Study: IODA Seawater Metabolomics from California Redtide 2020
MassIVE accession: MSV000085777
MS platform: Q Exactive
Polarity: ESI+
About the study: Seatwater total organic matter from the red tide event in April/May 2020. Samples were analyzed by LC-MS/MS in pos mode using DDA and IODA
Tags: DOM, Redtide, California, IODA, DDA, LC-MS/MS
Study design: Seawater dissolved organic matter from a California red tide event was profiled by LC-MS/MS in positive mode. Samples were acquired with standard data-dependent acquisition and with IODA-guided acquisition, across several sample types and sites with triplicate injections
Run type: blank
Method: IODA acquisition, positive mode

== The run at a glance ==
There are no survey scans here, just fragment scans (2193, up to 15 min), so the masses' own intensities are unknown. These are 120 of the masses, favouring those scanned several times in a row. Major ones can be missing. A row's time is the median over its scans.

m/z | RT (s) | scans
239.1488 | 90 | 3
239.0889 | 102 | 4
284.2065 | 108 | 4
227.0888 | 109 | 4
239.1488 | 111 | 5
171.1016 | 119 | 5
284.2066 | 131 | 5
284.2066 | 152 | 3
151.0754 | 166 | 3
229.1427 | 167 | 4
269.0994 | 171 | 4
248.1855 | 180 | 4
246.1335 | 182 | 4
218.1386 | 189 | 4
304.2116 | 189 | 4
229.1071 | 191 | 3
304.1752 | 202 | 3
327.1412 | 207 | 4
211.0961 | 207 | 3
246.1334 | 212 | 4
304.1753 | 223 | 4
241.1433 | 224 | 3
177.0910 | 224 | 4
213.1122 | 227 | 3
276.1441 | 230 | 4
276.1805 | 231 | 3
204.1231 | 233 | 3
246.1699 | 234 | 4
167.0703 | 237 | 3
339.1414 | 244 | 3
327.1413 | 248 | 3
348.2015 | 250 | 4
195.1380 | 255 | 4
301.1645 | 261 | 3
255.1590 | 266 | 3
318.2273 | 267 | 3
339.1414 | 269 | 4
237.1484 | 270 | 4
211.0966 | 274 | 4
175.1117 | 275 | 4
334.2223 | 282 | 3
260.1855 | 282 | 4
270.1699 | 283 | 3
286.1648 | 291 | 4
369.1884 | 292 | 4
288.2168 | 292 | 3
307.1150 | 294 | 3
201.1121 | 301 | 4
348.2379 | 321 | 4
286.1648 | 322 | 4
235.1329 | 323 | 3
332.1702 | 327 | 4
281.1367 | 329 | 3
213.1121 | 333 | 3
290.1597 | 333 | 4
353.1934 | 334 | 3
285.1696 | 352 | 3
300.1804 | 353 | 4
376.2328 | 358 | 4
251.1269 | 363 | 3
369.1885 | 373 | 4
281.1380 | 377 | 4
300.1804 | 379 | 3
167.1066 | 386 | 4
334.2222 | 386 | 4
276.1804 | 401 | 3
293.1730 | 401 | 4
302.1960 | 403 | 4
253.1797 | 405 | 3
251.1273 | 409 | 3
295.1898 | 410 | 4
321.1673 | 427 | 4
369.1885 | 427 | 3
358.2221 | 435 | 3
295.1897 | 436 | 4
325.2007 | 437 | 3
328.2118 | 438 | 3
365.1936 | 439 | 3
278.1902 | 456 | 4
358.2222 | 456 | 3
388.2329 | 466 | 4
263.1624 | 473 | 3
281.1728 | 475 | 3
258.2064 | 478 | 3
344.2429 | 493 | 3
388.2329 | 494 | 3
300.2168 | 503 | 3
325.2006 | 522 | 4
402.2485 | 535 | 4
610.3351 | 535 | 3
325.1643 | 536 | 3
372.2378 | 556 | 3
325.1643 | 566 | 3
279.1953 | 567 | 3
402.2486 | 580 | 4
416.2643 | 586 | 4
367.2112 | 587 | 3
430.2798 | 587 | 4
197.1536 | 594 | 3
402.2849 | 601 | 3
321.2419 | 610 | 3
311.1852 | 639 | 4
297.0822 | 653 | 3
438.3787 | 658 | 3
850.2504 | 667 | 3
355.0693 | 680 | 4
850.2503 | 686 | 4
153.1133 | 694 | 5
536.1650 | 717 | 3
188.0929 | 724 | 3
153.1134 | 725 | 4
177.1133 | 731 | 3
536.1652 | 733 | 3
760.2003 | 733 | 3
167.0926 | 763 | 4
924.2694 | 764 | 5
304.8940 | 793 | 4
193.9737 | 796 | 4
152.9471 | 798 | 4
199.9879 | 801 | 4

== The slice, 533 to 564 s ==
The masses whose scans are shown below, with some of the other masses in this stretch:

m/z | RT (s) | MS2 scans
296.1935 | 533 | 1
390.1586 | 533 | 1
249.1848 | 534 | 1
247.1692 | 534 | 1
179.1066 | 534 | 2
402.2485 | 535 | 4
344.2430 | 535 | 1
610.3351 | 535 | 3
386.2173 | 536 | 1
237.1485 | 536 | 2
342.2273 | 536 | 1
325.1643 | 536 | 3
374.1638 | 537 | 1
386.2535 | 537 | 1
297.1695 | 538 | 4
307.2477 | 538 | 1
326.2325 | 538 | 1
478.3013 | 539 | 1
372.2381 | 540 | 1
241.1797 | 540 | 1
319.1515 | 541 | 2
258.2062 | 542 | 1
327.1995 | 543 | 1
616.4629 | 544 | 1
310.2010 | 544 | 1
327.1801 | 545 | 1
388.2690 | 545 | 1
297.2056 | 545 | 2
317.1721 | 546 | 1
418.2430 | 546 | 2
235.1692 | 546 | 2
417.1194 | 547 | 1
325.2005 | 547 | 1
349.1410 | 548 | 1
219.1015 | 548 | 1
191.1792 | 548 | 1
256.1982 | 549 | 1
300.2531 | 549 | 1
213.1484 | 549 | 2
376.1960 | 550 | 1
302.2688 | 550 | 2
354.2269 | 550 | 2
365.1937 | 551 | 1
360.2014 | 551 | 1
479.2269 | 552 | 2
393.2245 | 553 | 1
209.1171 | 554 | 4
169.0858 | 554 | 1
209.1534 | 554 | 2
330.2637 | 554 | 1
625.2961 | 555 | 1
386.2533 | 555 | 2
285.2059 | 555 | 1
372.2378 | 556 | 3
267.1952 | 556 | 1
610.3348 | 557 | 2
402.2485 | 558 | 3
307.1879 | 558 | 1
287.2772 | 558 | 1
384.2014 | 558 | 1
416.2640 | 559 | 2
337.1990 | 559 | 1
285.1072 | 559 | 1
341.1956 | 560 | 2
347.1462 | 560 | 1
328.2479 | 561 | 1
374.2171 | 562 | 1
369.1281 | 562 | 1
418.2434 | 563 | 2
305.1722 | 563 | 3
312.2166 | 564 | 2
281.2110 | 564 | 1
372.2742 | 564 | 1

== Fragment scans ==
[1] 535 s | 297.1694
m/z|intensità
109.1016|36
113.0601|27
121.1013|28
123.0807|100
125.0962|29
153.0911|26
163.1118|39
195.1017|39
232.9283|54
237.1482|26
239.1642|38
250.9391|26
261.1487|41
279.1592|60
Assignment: Ion formula C16H25O5+; adduct and structure open. (p = 0.99).
Peak formulas, by exact mass:
109.1016 = C8H13+
113.0601 = C6H9O2+
125.0962 = C8H13O+
153.0911 = C9H13O2+
163.1118 = C11H15O+
195.1017 = C11H15O3+
237.1482 = C14H21O3+ loss of C2H4O2
239.1642 = C14H23O3+ loss of C2H2O2
261.1487 = C16H21O3+ loss of 2 H2O
279.1592 = C16H23O4+ loss of H2O

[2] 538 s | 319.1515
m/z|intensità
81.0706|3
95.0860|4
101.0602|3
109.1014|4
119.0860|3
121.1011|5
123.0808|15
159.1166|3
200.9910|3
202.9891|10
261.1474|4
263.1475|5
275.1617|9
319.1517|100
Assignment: C16H24NaO5+; most likely C16H24O5 as [M+Na]+. No structure assigned. (p = 0.95).
Peak formulas, by exact mass:
81.0706 = C6H9+
95.0860 = C7H11+
101.0602 = C5H9O2+
109.1014 = C8H13+
119.0860 = C9H11+
159.1166 = C12H15+
261.1474 = C14H22NaO3+ loss of C2H2O2
275.1617 = C15H24NaO3+ loss of CO2
319.1517 = C16H24NaO5+ (precursor)

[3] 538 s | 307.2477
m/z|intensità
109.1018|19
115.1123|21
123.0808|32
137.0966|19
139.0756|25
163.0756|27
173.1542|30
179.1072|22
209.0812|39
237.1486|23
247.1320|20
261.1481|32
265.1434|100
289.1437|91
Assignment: By mass alone: 109.1018 C8H13+. No confident formula. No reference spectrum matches.

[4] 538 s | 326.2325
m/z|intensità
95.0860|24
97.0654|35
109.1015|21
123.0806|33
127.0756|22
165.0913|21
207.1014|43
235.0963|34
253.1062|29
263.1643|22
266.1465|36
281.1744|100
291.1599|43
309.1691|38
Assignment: Ion formula C18H32NO4+; adduct and structure open. (p = 0.95).
Peak formulas, by exact mass:
95.0860 = C7H11+
97.0654 = C6H9O+
109.1015 = C8H13+
127.0756 = C7H11O2+
165.0913 = C10H13O2+
263.1643 = C16H23O3+
281.1744 = C16H25O4+ loss of C2H7N

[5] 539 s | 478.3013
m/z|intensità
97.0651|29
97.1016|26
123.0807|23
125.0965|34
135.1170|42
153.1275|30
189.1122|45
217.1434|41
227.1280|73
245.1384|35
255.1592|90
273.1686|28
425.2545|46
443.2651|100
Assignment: Best ion formula, uncertain: C23H44NO9+.
Peak formulas, by exact mass:
97.0651 = C6H9O+
97.1016 = C7H13+
125.0965 = C8H13O+
135.1170 = C10H15+
153.1275 = C10H17O+
189.1122 = C9H17O4+
217.1434 = C11H21O4+
227.1280 = C12H19O4+
245.1384 = C12H21O5+
255.1592 = C14H23O4+
425.2545 = C23H37O7+ loss of 2 H2O + NH3
443.2651 = C23H39O8+ loss of H2O + NH3

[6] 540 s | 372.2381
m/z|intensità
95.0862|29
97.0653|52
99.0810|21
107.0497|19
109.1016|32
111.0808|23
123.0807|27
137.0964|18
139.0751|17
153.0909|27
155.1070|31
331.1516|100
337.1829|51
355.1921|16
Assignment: C19H34NO6+; most likely C19H30O6 as [M+NH4]+. No structure assigned. (p = 0.75).
Peak formulas, by exact mass:
95.0862 = C7H11+
97.0653 = C6H9O+
99.0810 = C6H11O+
107.0497 = C7H7O+
109.1016 = C8H13+
111.0808 = C7H11O+
139.0751 = C8H11O2+
153.0909 = C9H13O2+
155.1070 = C9H15O2+

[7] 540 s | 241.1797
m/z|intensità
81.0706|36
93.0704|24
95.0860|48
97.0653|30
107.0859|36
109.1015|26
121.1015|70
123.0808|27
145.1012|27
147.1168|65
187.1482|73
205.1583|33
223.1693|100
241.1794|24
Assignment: C14H25O3+; most likely C14H24O3 as [M+H]+. No structure assigned. (p = 0.78).
Peak formulas, by exact mass:
81.0706 = C6H9+
93.0704 = C7H9+
95.0860 = C7H11+
97.0653 = C6H9O+
107.0859 = C8H11+
109.1015 = C8H13+
145.1012 = C11H13+
147.1168 = C11H15+
187.1482 = C14H19+ loss of 3 H2O
205.1583 = C14H21O+ loss of 2 H2O
223.1693 = C14H23O2+ loss of H2O
241.1794 = C14H25O3+ (precursor)

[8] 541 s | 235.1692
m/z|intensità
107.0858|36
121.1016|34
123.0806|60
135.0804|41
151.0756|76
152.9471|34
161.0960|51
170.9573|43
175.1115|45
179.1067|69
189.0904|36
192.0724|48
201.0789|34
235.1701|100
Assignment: Ion formula C15H23O2+; adduct and structure open. (p = 1.00).
Peak formulas, by exact mass:
107.0858 = C8H11+
135.0804 = C9H11O+
151.0756 = C9H11O2+ loss of C6H12
161.0960 = C11H13O+ loss of C4H10O
175.1115 = C12H15O+ loss of C3H8O
179.1067 = C11H15O2+ loss of C4H8
235.1701 = C15H23O2+ (precursor)

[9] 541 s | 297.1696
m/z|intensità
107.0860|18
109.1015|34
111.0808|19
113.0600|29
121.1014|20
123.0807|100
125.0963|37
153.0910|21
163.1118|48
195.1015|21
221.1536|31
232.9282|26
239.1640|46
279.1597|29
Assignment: Ion formula C16H25O5+; adduct and structure open. (p = 0.97).
Peak formulas, by exact mass:
107.0860 = C8H11+
109.1015 = C8H13+
111.0808 = C7H11O+
113.0600 = C6H9O2+
125.0963 = C8H13O+
153.0910 = C9H13O2+
163.1118 = C11H15O+
195.1015 = C11H15O3+
221.1536 = C14H21O2+ loss of C2H4O3
239.1640 = C14H23O3+ loss of C2H2O2
279.1597 = C16H23O4+ loss of H2O

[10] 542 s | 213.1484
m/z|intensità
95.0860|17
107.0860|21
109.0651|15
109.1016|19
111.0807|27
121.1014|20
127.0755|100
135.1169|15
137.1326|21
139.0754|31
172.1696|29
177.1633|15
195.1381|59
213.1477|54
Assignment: Ion formula C12H21O3+; adduct and structure open. (p = 1.00).
Peak formulas, by exact mass:
95.0860 = C7H11+
107.0860 = C8H11+
109.0651 = C7H9O+
109.1016 = C8H13+
111.0807 = C7H11O+
127.0755 = C7H11O2+ loss of C5H10O
135.1169 = C10H15+ loss of C2H6O3
137.1326 = C10H17+ loss of C2H4O3
139.0754 = C8H11O2+ loss of C4H10O
195.1381 = C12H19O2+ loss of H2O
213.1477 = C12H21O3+ (precursor)

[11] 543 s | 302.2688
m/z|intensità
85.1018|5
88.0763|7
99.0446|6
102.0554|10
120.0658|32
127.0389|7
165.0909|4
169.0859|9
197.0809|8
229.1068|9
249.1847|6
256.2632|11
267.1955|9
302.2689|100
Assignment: Ion formula C17H36NO3+; adduct and structure open. (p = 0.96).
Peak formulas, by exact mass:
85.1018 = C6H13+
88.0763 = C4H10NO+
99.0446 = C5H7O2+
102.0554 = C4H8NO2+
120.0658 = C4H10NO3+
256.2632 = C16H34NO+ loss of CH2O2
302.2689 = C17H36NO3+ (precursor)

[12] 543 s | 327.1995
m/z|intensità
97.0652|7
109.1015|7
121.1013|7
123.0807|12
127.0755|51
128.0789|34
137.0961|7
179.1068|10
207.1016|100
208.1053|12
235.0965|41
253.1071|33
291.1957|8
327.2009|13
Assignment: By mass alone: 109.1015 C8H13+. No confident formula. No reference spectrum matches.

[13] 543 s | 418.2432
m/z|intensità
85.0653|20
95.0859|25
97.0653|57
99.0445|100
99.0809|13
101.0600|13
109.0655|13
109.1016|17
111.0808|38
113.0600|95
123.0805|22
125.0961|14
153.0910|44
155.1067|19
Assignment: Best ion formula, uncertain: C20H36NO8+. (p = 0.80).
Peak formulas, by exact mass:
85.0653 = C5H9O+
95.0859 = C7H11+
97.0653 = C6H9O+
99.0445 = C5H7O2+
99.0809 = C6H11O+
101.0600 = C5H9O2+
109.0655 = C7H9O+
109.1016 = C8H13+
111.0808 = C7H11O+
113.0600 = C6H9O2+
125.0961 = C8H13O+
153.0910 = C9H13O2+
155.1067 = C9H15O2+

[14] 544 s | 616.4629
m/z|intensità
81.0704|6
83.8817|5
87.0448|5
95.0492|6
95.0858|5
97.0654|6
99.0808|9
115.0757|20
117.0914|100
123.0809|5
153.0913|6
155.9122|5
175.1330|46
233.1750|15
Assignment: PPG (10), CC(O)COC(C)COC(C)COC(C)COC(C)COC(C)COC(C)COC(C)COC(C)COC(C)CO or a close isomer (C30H62O11, [M+NH4]+). (p = 0.92). Likely class: Organooxygen compounds.
Peak formulas, by exact mass:
81.0704 = C6H9+
87.0448 = C4H7O2+
95.0492 = C6H7O+
95.0858 = C7H11+
97.0654 = C6H9O+
99.0808 = C6H11O+
115.0757 = C6H11O2+
117.0914 = C6H13O2+
153.0913 = C9H13O2+
175.1330 = C9H19O3+
233.1750 = C12H25O4+
Candidates for C30H62O11 [M+NH4]+, with the chance of each:
PPG (10), CC(O)COC(C)COC(C)COC(C)COC(C)COC(C)COC(C)COC(C)COC(C)COC(C)CO: 0.47
CC(O)COC(C)COC(C)COC(C)COC(C)COCC(C)OCC(C)OCC(C)OCC(C)OCC(C)O: 0.10
none of these: 0.43

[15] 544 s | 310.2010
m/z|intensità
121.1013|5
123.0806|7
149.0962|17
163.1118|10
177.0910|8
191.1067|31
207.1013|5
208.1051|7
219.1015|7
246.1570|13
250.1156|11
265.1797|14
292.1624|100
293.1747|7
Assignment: C17H28NO4+; most likely C17H24O4 as [M+NH4]+. No structure assigned.

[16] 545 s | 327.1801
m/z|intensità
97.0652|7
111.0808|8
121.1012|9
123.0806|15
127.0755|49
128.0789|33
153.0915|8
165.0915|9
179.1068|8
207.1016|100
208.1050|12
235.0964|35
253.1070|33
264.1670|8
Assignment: C17H27O6+; most likely C17H26O6 as [M+H]+. No structure assigned. (p = 0.77).
Peak formulas, by exact mass:
97.0652 = C6H9O+
111.0808 = C7H11O+
127.0755 = C7H11O2+
153.0915 = C9H13O2+
165.0915 = C10H13O2+
179.1068 = C11H15O2+
207.1016 = C12H15O3+
253.1070 = C13H17O5+ loss of C4H10O
Candidates for C17H26O6 [M+H]+, with the chance of each:
CCOC(=O)C(CC1CC2CC1C1(C2)OCCO1)C(=O)OCC: 0.09
CCCCCC1C(C(=O)OCC)C(=O)C=C(O)C1C(=O)OCC: 0.05
none of these: 0.86

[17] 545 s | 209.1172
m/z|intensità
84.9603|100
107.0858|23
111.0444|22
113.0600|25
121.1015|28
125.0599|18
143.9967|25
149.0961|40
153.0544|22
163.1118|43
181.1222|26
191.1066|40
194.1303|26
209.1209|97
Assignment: Ion formula C12H17O3+; adduct and structure open. (p = 0.99).
Peak formulas, by exact mass:
107.0858 = C8H11+
111.0444 = C6H7O2+ loss of C6H10O
113.0600 = C6H9O2+ loss of C6H8O
125.0599 = C7H9O2+ loss of C5H8O
149.0961 = C10H13O+ loss of C2H4O2
153.0544 = C8H9O3+ loss of C4H8
163.1118 = C11H15O+ loss of CH2O2
181.1222 = C11H17O2+ loss of CO
191.1066 = C12H15O2+ loss of H2O

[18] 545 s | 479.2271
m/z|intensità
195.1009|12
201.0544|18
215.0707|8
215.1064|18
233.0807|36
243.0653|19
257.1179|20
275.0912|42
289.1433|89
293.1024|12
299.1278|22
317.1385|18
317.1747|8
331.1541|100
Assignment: Ranked ion formulas (unconfirmed): C25H35O9+ 0.69. Top candidate: [M+H]+ of C25H34O9. If C25H35O9+: assigned ions: 331.1541 C19H23O5+, 317.1747 C19H25O4+, 317.1385 C18H21O5+, 299.1278 C18H19O4+, 293.1024 C15H17O6+, 289.1433 C17H21O4+, 275.0912 C15H15O5+, 257.1179 C16H17O3+, 243.0653 C14H11O4+, 233.0807 C13H13O4+, 215.1064 C14H15O2+, 215.0707 C13H11O3+, 201.0544 C12H9O3+. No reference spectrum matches.

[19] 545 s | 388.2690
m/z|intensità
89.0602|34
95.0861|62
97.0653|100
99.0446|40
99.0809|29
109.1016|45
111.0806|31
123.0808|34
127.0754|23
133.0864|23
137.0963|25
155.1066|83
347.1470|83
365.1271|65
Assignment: C20H38NO6+; most likely C20H34O6 as [M+NH4]+. No structure assigned. (p = 0.96).
Peak formulas, by exact mass:
89.0602 = C4H9O2+
95.0861 = C7H11+
97.0653 = C6H9O+
99.0446 = C5H7O2+
99.0809 = C6H11O+
109.1016 = C8H13+
111.0806 = C7H11O+
127.0754 = C7H11O2+
133.0864 = C6H13O3+
155.1066 = C9H15O2+

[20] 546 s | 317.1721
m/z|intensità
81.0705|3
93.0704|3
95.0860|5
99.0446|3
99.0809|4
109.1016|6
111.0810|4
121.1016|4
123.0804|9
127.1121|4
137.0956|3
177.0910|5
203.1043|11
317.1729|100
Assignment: C17H26NaO4+; most likely C17H26O4 as [M+Na]+. No structure assigned. (p = 0.83).
Peak formulas, by exact mass:
81.0705 = C6H9+
93.0704 = C7H9+
95.0860 = C7H11+
99.0446 = C5H7O2+
99.0809 = C6H11O+
109.1016 = C8H13+
111.0810 = C7H11O+
127.1121 = C8H15O+
177.0910 = C11H13O2+
203.1043 = C11H16NaO2+
317.1729 = C17H26NaO4+ (precursor)

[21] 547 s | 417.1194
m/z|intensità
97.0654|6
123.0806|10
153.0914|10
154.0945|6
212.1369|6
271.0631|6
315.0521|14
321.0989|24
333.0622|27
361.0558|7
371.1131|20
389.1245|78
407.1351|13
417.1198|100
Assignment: Precursor loses CO to 389.1245. By mass alone: 97.0654 C6H9O+. Ranked ion formulas (unconfirmed): C22H17N4O5+ 0.25. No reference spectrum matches.

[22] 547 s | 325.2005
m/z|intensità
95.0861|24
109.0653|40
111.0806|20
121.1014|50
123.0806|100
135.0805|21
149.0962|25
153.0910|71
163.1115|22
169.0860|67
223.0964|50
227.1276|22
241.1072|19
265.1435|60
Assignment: Best ion formula, uncertain: C16H30NaO5+. Another ion of the same compound would help confirm this. (p = 0.63).
Peak formulas, by exact mass:
95.0861 = C7H11+
109.0653 = C7H9O+
111.0806 = C7H11O+
135.0805 = C9H11O+
149.0962 = C10H13O+
153.0910 = C9H13O2+
163.1115 = C11H15O+
169.0860 = C9H13O3+
265.1435 = C13H22NaO4+ loss of C3H8O

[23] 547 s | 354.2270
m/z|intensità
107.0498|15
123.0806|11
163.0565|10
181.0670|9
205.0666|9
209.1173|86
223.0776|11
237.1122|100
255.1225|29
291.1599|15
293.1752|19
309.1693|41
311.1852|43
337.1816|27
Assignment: Best ion formula, uncertain: C19H32NO5+. (p = 0.84).
Peak formulas, by exact mass:
107.0498 = C7H7O+
209.1173 = C12H17O3+
237.1122 = C13H17O4+
255.1225 = C13H19O5+ loss of C6H13N
291.1599 = C17H23O4+
293.1752 = C17H25O4+ loss of C2H7NO
309.1693 = C17H25O5+ loss of C2H7N
311.1852 = C17H27O5+ loss of C2H5N

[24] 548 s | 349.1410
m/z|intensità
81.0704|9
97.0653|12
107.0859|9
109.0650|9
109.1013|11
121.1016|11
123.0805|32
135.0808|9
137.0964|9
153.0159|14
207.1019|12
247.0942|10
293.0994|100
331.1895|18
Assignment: Best ion formula, uncertain: C20H22NaO4+.

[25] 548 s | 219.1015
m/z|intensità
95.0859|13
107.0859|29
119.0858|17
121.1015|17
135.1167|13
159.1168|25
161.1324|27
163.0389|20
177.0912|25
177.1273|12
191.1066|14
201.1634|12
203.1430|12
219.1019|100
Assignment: Ion formula C13H15O3+; adduct and structure open. (p = 1.00).
Peak formulas, by exact mass:
95.0859 = C7H11+
107.0859 = C8H11+
119.0858 = C9H11+
135.1167 = C10H15+ loss of C3O3
163.0389 = C9H7O3+ loss of C4H8
177.0912 = C11H13O2+ loss of C2H2O
191.1066 = C12H15O2+ loss of CO
219.1019 = C13H15O3+ (precursor)

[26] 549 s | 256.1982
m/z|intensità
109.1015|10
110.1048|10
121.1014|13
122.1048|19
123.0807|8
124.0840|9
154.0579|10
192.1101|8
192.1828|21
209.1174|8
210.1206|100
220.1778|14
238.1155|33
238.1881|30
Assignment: Precursor loses H2O to 238.1881, 2 H2O to 220.1778, CH2O2 + H2O to 192.1828. No confident formula. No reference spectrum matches.

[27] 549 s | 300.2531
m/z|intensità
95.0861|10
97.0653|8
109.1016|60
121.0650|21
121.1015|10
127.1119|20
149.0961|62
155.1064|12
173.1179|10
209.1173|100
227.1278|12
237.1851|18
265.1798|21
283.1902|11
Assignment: By mass alone: 109.1016 C8H13+, 95.0861 C7H11+. No confident formula. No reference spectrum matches.

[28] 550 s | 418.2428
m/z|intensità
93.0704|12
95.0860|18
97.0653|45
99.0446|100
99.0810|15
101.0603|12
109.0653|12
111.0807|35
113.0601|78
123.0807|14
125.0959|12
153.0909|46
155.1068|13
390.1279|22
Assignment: Best ion formula, uncertain: C20H36NO8+. (p = 0.80).
Peak formulas, by exact mass:
93.0704 = C7H9+
95.0860 = C7H11+
97.0653 = C6H9O+
99.0446 = C5H7O2+
99.0810 = C6H11O+
101.0603 = C5H9O2+
109.0653 = C7H9O+
111.0807 = C7H11O+
113.0601 = C6H9O2+
125.0959 = C8H13O+
153.0909 = C9H13O2+
155.1068 = C9H15O2+

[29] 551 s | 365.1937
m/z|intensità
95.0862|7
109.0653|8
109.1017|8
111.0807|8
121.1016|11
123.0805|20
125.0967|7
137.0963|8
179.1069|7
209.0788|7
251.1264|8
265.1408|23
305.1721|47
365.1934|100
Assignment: C18H30NaO6+; most likely C18H30O6 as [M+Na]+. No structure assigned. (p = 0.85).
Peak formulas, by exact mass:
95.0862 = C7H11+
109.0653 = C7H9O+
109.1017 = C8H13+
111.0807 = C7H11O+
125.0967 = C8H13O+
179.1069 = C11H15O2+
209.0788 = C9H14NaO4+
251.1264 = C12H20NaO4+
265.1408 = C13H22NaO4+
305.1721 = C16H26NaO4+ loss of C2H4O2
365.1934 = C18H30NaO6+ (precursor)

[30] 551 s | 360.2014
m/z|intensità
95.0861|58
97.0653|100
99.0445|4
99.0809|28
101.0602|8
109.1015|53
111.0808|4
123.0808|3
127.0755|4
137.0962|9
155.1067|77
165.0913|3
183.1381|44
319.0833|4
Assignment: Best ion formula, uncertain: C17H30NO7+. (p = 0.78).
Peak formulas, by exact mass:
95.0861 = C7H11+
97.0653 = C6H9O+
99.0809 = C6H11O+
101.0602 = C5H9O2+
109.1015 = C8H13+
111.0808 = C7H11O+
155.1067 = C9H15O2+
183.1381 = C11H19O2+

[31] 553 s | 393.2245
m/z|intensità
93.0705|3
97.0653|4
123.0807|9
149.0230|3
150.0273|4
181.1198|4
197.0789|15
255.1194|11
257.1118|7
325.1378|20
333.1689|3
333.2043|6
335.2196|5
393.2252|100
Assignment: C20H34NaO6+; most likely C20H34O6 as [M+Na]+. No structure assigned. (p = 0.81).
Peak formulas, by exact mass:
93.0705 = C7H9+
97.0653 = C6H9O+
149.0230 = C8H5O3+
181.1198 = C9H18NaO2+
197.0789 = C8H14NaO4+
333.1689 = C17H26NaO5+ loss of C3H8O
333.2043 = C18H30NaO4+ loss of C2H4O2
335.2196 = C18H32NaO4+ loss of C2H2O2
393.2252 = C20H34NaO6+ (precursor)

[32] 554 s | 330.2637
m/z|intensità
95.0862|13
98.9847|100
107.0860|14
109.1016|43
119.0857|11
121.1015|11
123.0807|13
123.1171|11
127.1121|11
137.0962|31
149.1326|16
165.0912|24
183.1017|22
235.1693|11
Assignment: C18H36NO4+; most likely C18H32O4 as [M+NH4]+. No structure assigned. This scan alone may not settle the call. (p = 0.92).
Peak formulas, by exact mass:
95.0862 = C7H11+
107.0860 = C8H11+
109.1016 = C8H13+
119.0857 = C9H11+
123.1171 = C9H15+
127.1121 = C8H15O+
149.1326 = C11H17+
165.0912 = C10H13O2+
235.1693 = C15H23O2+

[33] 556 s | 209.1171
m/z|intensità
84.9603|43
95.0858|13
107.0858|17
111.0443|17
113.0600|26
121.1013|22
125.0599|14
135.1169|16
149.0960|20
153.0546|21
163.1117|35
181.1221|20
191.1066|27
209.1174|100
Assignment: Ion formula C12H17O3+; adduct and structure open. Possibly formed in the source. (p = 1.00).
Peak formulas, by exact mass:
95.0858 = C7H11+
107.0858 = C8H11+
111.0443 = C6H7O2+ loss of C6H10O
113.0600 = C6H9O2+ loss of C6H8O
125.0599 = C7H9O2+ loss of C5H8O
135.1169 = C10H15+ loss of C2H2O3
149.0960 = C10H13O+ loss of C2H4O2
153.0546 = C8H9O3+ loss of C4H8
163.1117 = C11H15O+ loss of CH2O2
181.1221 = C11H17O2+ loss of CO
191.1066 = C12H15O2+ loss of H2O
209.1174 = C12H17O3+ (precursor)

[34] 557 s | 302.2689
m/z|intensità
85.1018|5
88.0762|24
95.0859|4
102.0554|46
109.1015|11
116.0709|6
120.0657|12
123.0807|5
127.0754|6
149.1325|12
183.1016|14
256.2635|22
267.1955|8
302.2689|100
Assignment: [M+H]+ of C17H35NO3; probably CCCCCCCCCCCCCNC(C(=O)O)C(C)O or a near isomer. (p = 0.81). Likely class: Carboxylic acids and derivatives.
Peak formulas, by exact mass:
85.1018 = C6H13+
88.0762 = C4H10NO+
95.0859 = C7H11+
102.0554 = C4H8NO2+
109.1015 = C8H13+
116.0709 = C5H10NO2+
120.0657 = C4H10NO3+
127.0754 = C7H11O2+
149.1325 = C11H17+
256.2635 = C16H34NO+ loss of CH2O2
302.2689 = C17H36NO3+ (precursor)
Candidates for C17H35NO3 [M+H]+, with the chance of each:
CCCCCCCCCCCCCNC(C(=O)O)C(C)O: 0.41
none of these: 0.59

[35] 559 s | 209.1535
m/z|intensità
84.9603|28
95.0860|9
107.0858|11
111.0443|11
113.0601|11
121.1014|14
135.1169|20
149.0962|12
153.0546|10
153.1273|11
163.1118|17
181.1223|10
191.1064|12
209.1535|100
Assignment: C13H21O2+; most likely C13H20O2 as [M+H]+. No structure assigned. (p = 0.70).
Peak formulas, by exact mass:
95.0860 = C7H11+
107.0858 = C8H11+
111.0443 = C6H7O2+ loss of C7H14
113.0601 = C6H9O2+ loss of C7H12
135.1169 = C10H15+ loss of C3H6O2
149.0962 = C10H13O+ loss of C3H8O
153.1273 = C10H17O+ loss of C3H4O
163.1118 = C11H15O+ loss of C2H6O
181.1223 = C11H17O2+ loss of C2H4
209.1535 = C13H21O2+ (precursor)
Candidates for C13H20O2 [M+H]+, with the chance of each:
CC(=O)C=CC12OC1(C)CCCC2(C)C: 0.12
none of these: 0.88

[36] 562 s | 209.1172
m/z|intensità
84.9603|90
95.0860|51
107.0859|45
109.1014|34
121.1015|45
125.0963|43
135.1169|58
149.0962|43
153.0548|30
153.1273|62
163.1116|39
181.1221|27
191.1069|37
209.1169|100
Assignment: Ion formula C12H17O3+; adduct and structure open. (p = 0.99).
Peak formulas, by exact mass:
95.0860 = C7H11+
107.0859 = C8H11+
109.1014 = C8H13+
125.0963 = C8H13O+ loss of C4H4O2
135.1169 = C10H15+ loss of C2H2O3
149.0962 = C10H13O+ loss of C2H4O2
153.0548 = C8H9O3+ loss of C4H8
153.1273 = C10H17O+ loss of C2O2
163.1116 = C11H15O+ loss of CH2O2
181.1221 = C11H17O2+ loss of CO
191.1069 = C12H15O2+ loss of H2O
209.1169 = C12H17O3+ (precursor)

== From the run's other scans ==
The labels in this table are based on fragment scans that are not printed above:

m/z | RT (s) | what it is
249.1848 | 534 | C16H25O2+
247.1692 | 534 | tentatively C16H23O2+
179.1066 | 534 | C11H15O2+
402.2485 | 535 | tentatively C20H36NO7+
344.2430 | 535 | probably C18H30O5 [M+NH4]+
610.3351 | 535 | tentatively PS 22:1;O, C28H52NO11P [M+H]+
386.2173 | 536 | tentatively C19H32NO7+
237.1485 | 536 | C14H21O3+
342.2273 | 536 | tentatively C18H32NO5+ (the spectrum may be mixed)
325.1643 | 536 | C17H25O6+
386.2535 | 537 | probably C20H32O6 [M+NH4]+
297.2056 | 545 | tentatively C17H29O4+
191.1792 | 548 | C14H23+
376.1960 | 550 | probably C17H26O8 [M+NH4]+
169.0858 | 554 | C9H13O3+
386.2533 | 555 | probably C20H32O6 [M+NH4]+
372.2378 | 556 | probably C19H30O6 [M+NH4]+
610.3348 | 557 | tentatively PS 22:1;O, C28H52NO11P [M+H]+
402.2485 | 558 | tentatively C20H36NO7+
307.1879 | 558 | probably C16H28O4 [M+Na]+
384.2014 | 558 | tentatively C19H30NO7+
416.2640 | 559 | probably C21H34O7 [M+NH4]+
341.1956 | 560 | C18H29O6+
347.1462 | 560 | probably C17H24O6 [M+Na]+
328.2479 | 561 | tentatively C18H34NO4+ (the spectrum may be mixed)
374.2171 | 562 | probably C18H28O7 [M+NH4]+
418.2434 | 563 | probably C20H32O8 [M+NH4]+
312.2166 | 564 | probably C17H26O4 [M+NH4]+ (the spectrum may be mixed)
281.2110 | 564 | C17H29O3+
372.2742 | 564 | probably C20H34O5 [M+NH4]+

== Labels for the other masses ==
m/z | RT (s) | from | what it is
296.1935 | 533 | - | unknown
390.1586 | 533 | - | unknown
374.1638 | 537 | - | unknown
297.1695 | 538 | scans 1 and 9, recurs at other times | C16H25O5+ (perhaps background, or a peak's tail)
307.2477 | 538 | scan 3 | unknown
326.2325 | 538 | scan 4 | C18H32NO4+
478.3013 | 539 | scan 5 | tentatively C23H44NO9+
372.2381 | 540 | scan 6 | probably C19H30O6 [M+NH4]+
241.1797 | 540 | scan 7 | probably C14H24O3 [M+H]+
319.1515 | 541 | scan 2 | probably C16H24O5 [M+Na]+
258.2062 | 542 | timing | probably [M+NH4]+ of the molecule that gives 241.1797 (C14H24O3)
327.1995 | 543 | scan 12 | unknown
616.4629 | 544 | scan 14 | PPG (10) or an isomer, C30H62O11 [M+NH4]+, usually a lab contaminant
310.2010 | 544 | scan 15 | probably C17H24O4 [M+NH4]+
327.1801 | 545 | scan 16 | probably C17H26O6 [M+H]+
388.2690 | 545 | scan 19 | probably C20H34O6 [M+NH4]+
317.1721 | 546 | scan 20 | probably C17H26O4 [M+Na]+
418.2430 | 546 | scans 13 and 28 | tentatively C20H36NO8+
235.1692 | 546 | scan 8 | C15H23O2+
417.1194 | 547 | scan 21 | unknown
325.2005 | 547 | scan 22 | tentatively C16H30NaO5+
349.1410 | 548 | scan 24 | tentatively C20H22NaO4+
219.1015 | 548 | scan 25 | C13H15O3+
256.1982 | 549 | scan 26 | unknown
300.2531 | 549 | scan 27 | unknown
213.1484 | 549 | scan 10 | C12H21O3+
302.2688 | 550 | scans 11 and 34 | likely CCCCCCCCCCCCCNC(C(=O)O)C(C)O or an isomer, C17H35NO3 [M+H]+
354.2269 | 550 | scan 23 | tentatively C19H32NO5+
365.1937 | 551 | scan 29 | probably C18H30O6 [M+Na]+
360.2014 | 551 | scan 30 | tentatively C17H30NO7+
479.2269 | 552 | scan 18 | unknown
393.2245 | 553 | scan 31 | probably C20H34O6 [M+Na]+
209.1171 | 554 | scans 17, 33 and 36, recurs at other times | C12H17O3+ (perhaps background, or a peak's tail)
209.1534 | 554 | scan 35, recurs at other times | probably C13H20O2 [M+H]+ (perhaps background, or a peak's tail)
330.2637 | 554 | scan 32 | probably C18H32O4 [M+NH4]+
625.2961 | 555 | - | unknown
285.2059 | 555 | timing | probably [M+H]+ of the molecule that gives 307.1879 (C16H28O4)
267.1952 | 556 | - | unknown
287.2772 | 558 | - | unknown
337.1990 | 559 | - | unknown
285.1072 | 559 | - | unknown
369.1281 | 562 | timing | probably [M+2Na-H]+ of the molecule that gives 347.1462 (C17H24O6)
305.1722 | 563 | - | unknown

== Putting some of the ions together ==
- At 540 s, 2 masses probably come from one molecule, C14H24O3: 241.1797 [M+H]+ and 258.2062 [M+NH4]+.
- At 558 s, 2 masses probably come from one molecule, C16H28O4: 307.1879 [M+Na]+ and 285.2059 [M+H]+.
- At 560 s, 2 masses probably come from one molecule, C17H24O6: 347.1462 [M+Na]+ and 369.1281 [M+2Na-H]+.